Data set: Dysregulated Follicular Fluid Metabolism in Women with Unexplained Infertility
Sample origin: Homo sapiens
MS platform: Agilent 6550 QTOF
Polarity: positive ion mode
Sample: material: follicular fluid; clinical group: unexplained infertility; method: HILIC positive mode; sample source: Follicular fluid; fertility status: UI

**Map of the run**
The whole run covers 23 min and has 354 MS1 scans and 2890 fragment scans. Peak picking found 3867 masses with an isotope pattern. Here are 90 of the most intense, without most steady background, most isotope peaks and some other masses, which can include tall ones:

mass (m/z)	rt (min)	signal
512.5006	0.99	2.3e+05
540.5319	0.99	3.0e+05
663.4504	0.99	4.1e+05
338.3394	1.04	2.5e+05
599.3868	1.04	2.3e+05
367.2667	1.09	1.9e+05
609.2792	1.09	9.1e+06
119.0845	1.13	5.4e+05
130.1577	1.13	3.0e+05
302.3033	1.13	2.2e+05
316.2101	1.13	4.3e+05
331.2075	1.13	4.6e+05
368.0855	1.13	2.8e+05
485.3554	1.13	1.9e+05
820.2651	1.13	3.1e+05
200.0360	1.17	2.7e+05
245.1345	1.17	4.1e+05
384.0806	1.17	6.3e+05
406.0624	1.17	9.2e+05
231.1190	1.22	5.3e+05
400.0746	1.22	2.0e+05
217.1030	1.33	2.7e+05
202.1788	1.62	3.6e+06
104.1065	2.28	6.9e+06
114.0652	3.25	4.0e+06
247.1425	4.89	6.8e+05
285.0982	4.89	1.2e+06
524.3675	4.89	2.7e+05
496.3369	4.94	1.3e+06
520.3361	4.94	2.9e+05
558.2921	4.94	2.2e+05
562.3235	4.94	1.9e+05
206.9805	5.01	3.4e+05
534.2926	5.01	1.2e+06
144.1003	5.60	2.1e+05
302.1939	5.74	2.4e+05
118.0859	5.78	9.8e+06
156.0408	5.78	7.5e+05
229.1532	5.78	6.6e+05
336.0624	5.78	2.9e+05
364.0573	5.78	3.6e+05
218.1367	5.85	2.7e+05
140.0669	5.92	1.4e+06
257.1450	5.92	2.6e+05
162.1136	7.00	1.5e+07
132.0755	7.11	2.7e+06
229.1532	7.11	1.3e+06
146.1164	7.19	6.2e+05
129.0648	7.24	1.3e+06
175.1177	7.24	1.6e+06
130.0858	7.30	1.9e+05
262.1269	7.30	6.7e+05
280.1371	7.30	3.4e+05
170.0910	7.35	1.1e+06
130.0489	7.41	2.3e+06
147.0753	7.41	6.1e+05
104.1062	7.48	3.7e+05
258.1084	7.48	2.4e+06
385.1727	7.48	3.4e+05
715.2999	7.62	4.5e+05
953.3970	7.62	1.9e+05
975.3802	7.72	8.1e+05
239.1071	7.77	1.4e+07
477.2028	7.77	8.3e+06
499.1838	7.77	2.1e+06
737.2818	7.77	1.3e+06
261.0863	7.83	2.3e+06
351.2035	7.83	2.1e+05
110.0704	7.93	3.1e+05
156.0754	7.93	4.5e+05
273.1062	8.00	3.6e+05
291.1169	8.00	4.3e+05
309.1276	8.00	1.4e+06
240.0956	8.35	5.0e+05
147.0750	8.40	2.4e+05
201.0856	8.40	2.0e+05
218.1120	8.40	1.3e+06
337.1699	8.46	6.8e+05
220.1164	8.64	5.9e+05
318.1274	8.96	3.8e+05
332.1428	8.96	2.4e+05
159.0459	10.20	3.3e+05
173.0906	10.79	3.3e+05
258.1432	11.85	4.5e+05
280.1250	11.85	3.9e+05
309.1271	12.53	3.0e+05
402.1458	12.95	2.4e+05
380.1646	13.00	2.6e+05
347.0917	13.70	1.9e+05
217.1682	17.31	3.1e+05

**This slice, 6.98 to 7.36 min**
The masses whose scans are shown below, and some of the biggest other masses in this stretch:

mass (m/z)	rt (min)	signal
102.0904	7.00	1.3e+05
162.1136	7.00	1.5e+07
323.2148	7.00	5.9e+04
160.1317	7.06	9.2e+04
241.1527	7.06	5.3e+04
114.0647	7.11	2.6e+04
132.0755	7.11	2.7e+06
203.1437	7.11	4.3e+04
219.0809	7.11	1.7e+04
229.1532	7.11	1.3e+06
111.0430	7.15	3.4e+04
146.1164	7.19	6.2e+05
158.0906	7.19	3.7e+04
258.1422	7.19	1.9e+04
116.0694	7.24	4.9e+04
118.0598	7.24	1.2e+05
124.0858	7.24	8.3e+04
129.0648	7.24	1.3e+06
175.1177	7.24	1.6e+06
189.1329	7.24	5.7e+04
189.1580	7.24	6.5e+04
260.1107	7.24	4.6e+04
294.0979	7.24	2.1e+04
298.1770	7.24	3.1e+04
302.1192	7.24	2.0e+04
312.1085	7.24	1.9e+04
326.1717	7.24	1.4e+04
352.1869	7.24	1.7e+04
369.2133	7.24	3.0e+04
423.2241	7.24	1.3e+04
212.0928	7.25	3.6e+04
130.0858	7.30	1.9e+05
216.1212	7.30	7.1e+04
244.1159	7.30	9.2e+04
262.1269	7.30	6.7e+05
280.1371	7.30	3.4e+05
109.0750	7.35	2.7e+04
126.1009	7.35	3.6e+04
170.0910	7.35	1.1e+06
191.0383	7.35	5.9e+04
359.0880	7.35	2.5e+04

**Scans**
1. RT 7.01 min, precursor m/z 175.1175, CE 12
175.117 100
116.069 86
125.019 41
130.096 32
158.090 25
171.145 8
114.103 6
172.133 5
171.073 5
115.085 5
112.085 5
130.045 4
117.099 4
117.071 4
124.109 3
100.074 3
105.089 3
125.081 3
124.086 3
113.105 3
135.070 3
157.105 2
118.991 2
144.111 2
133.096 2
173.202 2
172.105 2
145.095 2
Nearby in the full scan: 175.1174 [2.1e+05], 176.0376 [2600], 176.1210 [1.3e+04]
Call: Likely formula C6H14N4O2 ([M+H]+, ion C6H15N4O2+).
Peak formulas, by exact mass: 175.117 precursor | 130.096 C5H12N3O+ loss of CH3NO | 116.069 C5H10NO2+ loss of CH5N3 | 115.085 C5H11N2O+ loss of CH4N2O | 114.103 C5H12N3+ loss of CH3NO2 | 112.085 C5H10N3+ loss of CH5NO2
Ranked candidates for C6H14N4O2 [M+H]+: 0.20 Arginine, NC(N)=NCCCC(N)C(=O)O | 0.80 none of these

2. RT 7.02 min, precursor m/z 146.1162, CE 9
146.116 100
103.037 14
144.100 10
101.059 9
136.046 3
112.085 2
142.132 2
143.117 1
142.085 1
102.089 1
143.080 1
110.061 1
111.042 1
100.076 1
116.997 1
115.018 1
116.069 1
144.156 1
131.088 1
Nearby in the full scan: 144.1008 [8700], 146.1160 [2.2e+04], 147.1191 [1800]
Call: Tentative composition C7H16NO2+. A better scan would help confirm this.

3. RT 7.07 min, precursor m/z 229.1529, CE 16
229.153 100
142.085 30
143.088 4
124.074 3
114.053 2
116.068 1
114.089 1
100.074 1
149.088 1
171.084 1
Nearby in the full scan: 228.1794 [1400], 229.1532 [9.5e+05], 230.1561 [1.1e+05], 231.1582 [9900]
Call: Composition C11H21N2O3+; not identified further.
Peak formulas, by exact mass: 229.153 precursor | 142.085 C7H12NO2+ loss of C4H9NO | 124.074 C7H10NO+ | 114.053 C5H8NO2+
Ranked candidates: 0.39 Tmap, CC(C(=O)N1CCCC1C(=O)[O-])[N+](C)(C)C as [M]+ | 0.03 C[N+](C)(C)CCC(=O)N1CCCC1C(=O)O as [M]+ (in silico) | 0.58 none of these

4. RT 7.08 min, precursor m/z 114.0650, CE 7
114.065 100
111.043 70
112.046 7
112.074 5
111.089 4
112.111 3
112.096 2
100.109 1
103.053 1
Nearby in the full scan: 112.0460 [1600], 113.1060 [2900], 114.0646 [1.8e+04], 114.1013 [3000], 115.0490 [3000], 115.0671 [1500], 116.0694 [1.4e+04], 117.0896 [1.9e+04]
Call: Composition C4H8N3O+; not identified further. This ion alone may not settle the call.

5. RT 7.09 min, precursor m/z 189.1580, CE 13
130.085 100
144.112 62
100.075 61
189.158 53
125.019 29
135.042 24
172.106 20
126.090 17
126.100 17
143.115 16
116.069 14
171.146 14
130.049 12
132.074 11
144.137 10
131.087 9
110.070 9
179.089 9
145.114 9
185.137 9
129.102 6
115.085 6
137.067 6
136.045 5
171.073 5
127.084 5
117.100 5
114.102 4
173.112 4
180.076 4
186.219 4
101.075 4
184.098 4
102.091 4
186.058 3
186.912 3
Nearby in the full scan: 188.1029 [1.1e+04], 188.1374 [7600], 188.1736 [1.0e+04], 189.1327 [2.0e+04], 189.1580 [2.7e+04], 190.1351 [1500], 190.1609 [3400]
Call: Tentative composition C9H21N2O2+. A better scan would help confirm this.

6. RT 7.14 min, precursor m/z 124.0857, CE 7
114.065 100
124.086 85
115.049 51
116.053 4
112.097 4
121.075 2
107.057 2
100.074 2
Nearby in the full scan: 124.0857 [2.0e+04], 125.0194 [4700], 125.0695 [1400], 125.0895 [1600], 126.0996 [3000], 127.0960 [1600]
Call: Composition C6H10N3+; not identified further. May be an in-source fragment. Some main peaks are unassigned, so the spectrum may be mixed.

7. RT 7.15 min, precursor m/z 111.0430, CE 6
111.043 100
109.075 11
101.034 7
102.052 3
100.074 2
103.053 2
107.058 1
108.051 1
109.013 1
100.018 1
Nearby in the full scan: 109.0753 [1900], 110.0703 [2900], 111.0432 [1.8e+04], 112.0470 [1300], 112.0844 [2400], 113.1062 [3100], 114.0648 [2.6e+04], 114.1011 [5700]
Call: Tentative composition C6H7O2+. May be an in-source fragment.

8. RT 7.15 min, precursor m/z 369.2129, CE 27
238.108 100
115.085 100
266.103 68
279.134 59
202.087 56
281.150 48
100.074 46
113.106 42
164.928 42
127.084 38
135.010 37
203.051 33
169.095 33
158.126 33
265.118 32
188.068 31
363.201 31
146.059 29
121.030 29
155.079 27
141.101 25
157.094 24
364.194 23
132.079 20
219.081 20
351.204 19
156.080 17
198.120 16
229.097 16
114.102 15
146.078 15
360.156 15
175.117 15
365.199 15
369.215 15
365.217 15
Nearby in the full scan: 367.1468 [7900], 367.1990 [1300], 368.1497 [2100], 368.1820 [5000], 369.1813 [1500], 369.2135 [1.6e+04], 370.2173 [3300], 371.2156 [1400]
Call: By mass alone: 156.080 C11H10N+, 132.079 C9H10N+, 115.085 C5H11N2O+, 113.106 C6H13N2+.

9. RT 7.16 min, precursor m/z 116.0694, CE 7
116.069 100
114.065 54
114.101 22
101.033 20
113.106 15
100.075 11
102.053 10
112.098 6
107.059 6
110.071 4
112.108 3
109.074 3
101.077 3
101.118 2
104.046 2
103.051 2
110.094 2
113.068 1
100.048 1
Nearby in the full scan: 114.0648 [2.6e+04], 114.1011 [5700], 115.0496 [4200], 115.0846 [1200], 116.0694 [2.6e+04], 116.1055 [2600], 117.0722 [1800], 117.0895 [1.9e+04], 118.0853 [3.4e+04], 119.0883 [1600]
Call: Comes out with scan 1, whose fragments include this mass, so it may be a piece formed before the scan. Going by this scan only: Composition C5H10NO2+; not identified further. May be an in-source fragment. Some main peaks are unassigned, so the spectrum may be mixed.

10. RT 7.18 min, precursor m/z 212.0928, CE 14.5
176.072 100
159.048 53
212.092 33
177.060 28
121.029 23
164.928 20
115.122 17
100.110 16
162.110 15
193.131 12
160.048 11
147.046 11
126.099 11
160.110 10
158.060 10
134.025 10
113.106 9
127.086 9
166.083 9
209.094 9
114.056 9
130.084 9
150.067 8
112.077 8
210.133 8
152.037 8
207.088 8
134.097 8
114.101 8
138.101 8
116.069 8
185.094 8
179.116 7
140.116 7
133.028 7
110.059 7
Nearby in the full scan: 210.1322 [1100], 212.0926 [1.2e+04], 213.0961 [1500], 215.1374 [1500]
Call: Mass differences fit 2 H2O to 176.072, C3H9NO2 to 121.029. By mass alone: 138.101 C7H12N3+, 100.110 C6H14N+.

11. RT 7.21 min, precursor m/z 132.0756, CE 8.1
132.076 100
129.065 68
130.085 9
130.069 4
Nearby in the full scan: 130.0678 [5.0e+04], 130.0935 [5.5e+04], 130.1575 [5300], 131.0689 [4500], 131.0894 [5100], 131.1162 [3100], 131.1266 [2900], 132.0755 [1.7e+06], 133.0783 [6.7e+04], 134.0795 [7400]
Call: Composition C4H10N3O2+; not identified further. A better scan would help confirm this.

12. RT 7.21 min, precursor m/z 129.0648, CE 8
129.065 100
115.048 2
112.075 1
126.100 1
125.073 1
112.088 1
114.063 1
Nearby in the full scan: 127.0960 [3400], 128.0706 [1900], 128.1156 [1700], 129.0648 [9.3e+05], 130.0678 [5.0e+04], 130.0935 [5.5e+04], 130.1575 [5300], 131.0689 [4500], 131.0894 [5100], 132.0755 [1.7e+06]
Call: Tentative composition C5H9N2O2+.

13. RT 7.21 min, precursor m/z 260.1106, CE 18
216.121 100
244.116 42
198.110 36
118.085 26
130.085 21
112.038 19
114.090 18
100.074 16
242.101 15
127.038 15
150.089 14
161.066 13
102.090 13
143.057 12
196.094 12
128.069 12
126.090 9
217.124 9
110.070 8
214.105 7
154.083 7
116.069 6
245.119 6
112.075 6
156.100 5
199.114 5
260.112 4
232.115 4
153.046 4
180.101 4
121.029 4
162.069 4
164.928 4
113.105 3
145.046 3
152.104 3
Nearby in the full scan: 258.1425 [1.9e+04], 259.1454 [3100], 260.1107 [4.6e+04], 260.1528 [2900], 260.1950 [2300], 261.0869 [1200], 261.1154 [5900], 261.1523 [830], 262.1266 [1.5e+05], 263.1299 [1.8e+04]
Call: Composition C11H18NO6+; not identified further.
Peak formulas, by exact mass: 260.112 precursor | 242.101 C11H16NO5+ loss of H2O | 232.115 C10H18NO5+ loss of CO | 216.121 C10H18NO4+ loss of CO2 | 214.105 C10H16NO4+ loss of CH2O2 | 198.110 C10H16NO3+ loss of CH2O3 | 196.094 C10H14NO3+ loss of CH2O2 + H2O | 180.101 C10H14NO2+ loss of CH4O4 | 156.100 C8H14NO2+ | 130.085 C6H12NO2+ | 128.069 C6H10NO2+ | 127.038 C6H7O3+ | 126.090 C7H12NO+ | 118.085 C5H12NO2+ | 116.069 C5H10NO2+ | 114.090 C6H12NO+ | 112.075 C6H10NO+ | 112.038 C5H6NO2+ | 102.090 C5H12NO+ | 100.074 C5H10NO+

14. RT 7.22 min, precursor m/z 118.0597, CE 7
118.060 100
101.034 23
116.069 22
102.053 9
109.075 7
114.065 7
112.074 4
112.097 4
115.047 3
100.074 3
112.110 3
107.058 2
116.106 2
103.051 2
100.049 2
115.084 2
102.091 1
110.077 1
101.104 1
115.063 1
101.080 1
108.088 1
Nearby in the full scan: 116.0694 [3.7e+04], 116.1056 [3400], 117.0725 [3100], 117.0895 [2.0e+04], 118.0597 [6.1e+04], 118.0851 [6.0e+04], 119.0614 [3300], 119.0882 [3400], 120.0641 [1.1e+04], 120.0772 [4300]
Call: Mass differences fit NH3 to 101.034, H2O to 100.049. By mass alone: 100.049 C3H6N3O+.

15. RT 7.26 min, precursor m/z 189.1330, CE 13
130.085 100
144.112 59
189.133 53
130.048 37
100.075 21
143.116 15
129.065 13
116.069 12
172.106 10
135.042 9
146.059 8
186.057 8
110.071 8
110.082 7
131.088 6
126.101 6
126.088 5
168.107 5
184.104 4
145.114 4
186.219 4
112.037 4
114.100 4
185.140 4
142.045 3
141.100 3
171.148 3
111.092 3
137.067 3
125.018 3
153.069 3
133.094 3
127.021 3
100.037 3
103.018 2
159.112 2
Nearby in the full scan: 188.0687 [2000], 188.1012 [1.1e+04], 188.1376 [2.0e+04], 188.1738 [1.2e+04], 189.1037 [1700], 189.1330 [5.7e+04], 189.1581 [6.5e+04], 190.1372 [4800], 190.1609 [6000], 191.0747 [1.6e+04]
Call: Likely formula C7H16N4O2 ([M+H]+, ion C7H17N4O2+). The spectrum may be mixed.
Peak formulas, by exact mass: 189.133 precursor | 172.106 C7H14N3O2+ loss of NH3 | 144.112 C6H14N3O+ loss of CH3NO | 130.085 C6H12NO2+ loss of CH5N3 | 129.065 C5H9N2O2+ loss of C2H8N2 | 126.101 C6H12N3+ loss of CH5NO2 | 116.069 C5H10NO2+ loss of C2H7N3 | 110.071 C5H8N3+ | 100.075 C5H10NO+ loss of C2H7N3O

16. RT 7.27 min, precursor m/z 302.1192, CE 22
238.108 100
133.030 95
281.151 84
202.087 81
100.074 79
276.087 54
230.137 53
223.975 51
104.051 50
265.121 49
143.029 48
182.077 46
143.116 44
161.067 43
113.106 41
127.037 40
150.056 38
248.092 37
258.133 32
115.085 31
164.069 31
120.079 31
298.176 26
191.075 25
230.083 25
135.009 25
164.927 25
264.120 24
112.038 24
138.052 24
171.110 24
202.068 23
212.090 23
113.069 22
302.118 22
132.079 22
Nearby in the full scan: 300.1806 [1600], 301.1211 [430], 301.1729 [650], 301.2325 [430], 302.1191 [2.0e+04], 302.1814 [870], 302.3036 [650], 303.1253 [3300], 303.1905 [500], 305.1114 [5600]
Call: Composition C11H21NNaO7+; not identified further. This ion alone may not settle the call.

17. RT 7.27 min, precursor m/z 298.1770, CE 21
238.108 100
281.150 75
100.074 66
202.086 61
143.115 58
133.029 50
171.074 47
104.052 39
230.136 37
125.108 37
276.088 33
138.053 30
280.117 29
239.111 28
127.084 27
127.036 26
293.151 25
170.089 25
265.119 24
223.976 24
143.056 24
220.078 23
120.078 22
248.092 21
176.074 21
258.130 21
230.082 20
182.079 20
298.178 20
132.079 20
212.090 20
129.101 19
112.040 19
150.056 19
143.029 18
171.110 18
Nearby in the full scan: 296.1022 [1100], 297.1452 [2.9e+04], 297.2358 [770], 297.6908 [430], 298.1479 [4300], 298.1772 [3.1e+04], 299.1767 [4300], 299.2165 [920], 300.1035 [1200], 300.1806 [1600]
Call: Mass differences fit NH3 to 281.150. Tentative formulas, best first: C11H28N3O4S+, score 0.25.

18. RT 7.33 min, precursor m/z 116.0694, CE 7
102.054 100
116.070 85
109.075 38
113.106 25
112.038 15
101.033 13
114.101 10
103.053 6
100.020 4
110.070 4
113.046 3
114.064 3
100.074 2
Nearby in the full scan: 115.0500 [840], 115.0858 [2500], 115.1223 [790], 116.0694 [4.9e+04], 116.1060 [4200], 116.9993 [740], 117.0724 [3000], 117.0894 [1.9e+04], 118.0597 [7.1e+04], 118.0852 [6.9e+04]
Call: This mass peaks at the same time as that of scan 1, whose fragments include this mass, so it may be a piece formed before the scan. Going by this scan only: Composition C5H10NO2+; not identified further. May be an in-source fragment.
Peak formulas, by exact mass: 116.070 precursor | 102.054 C4H8NO2+ loss of CH2

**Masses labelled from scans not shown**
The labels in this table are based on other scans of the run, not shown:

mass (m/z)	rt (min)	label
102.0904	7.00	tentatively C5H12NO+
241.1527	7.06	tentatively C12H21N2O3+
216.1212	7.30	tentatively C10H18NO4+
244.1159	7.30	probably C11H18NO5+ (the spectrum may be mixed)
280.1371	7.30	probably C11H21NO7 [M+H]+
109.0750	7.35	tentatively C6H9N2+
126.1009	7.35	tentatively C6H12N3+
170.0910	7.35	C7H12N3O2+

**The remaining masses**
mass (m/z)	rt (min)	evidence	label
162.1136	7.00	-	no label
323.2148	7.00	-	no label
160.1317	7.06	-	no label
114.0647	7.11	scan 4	probably C4H8N3O+
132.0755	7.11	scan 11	probably C4H10N3O2+
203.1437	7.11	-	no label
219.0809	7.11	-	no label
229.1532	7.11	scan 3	C11H21N2O3+
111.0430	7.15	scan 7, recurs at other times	tentatively C6H7O2+ (perhaps background, or a peak's tail)
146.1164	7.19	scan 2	tentatively C7H16NO2+
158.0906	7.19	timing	probably [M+H-NH3]+ of the molecule that gives 175.1177 (C6H14N4O2)
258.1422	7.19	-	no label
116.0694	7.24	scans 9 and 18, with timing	C5H10NO2+, probably an in-source fragment of the molecule that gives 175.1177 (C6H14N4O2)
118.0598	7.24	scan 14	no label
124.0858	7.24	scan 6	probably C6H10N3+ (the spectrum may be mixed)
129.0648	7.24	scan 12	tentatively C5H9N2O2+
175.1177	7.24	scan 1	probably C6H14N4O2 [M+H]+
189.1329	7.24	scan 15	probably C7H16N4O2 [M+H]+ (the spectrum may be mixed)
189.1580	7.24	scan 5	tentatively C9H21N2O2+
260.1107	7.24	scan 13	C11H18NO6+
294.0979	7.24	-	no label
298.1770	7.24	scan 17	no label
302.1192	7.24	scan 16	probably C11H21NNaO7+
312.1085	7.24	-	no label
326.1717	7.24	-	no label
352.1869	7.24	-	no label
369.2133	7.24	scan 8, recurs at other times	no label (perhaps background, or a peak's tail)
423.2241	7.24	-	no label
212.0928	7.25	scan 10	no label
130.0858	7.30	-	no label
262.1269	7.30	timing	probably [M+H-H2O]+ of the molecule that gives 280.1371 (C11H21NO7)
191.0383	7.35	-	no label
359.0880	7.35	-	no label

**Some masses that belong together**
- At 7.24 min, 3 masses probably come from one molecule, C6H14N4O2: 175.1177 [M+H]+, 158.0906 [M+H-NH3]+ and 116.0694 fragment.
- At 7.30 min, 2 masses probably come from one molecule, C11H21NO7: 280.1371 [M+H]+ and 262.1269 [M+H-H2O]+.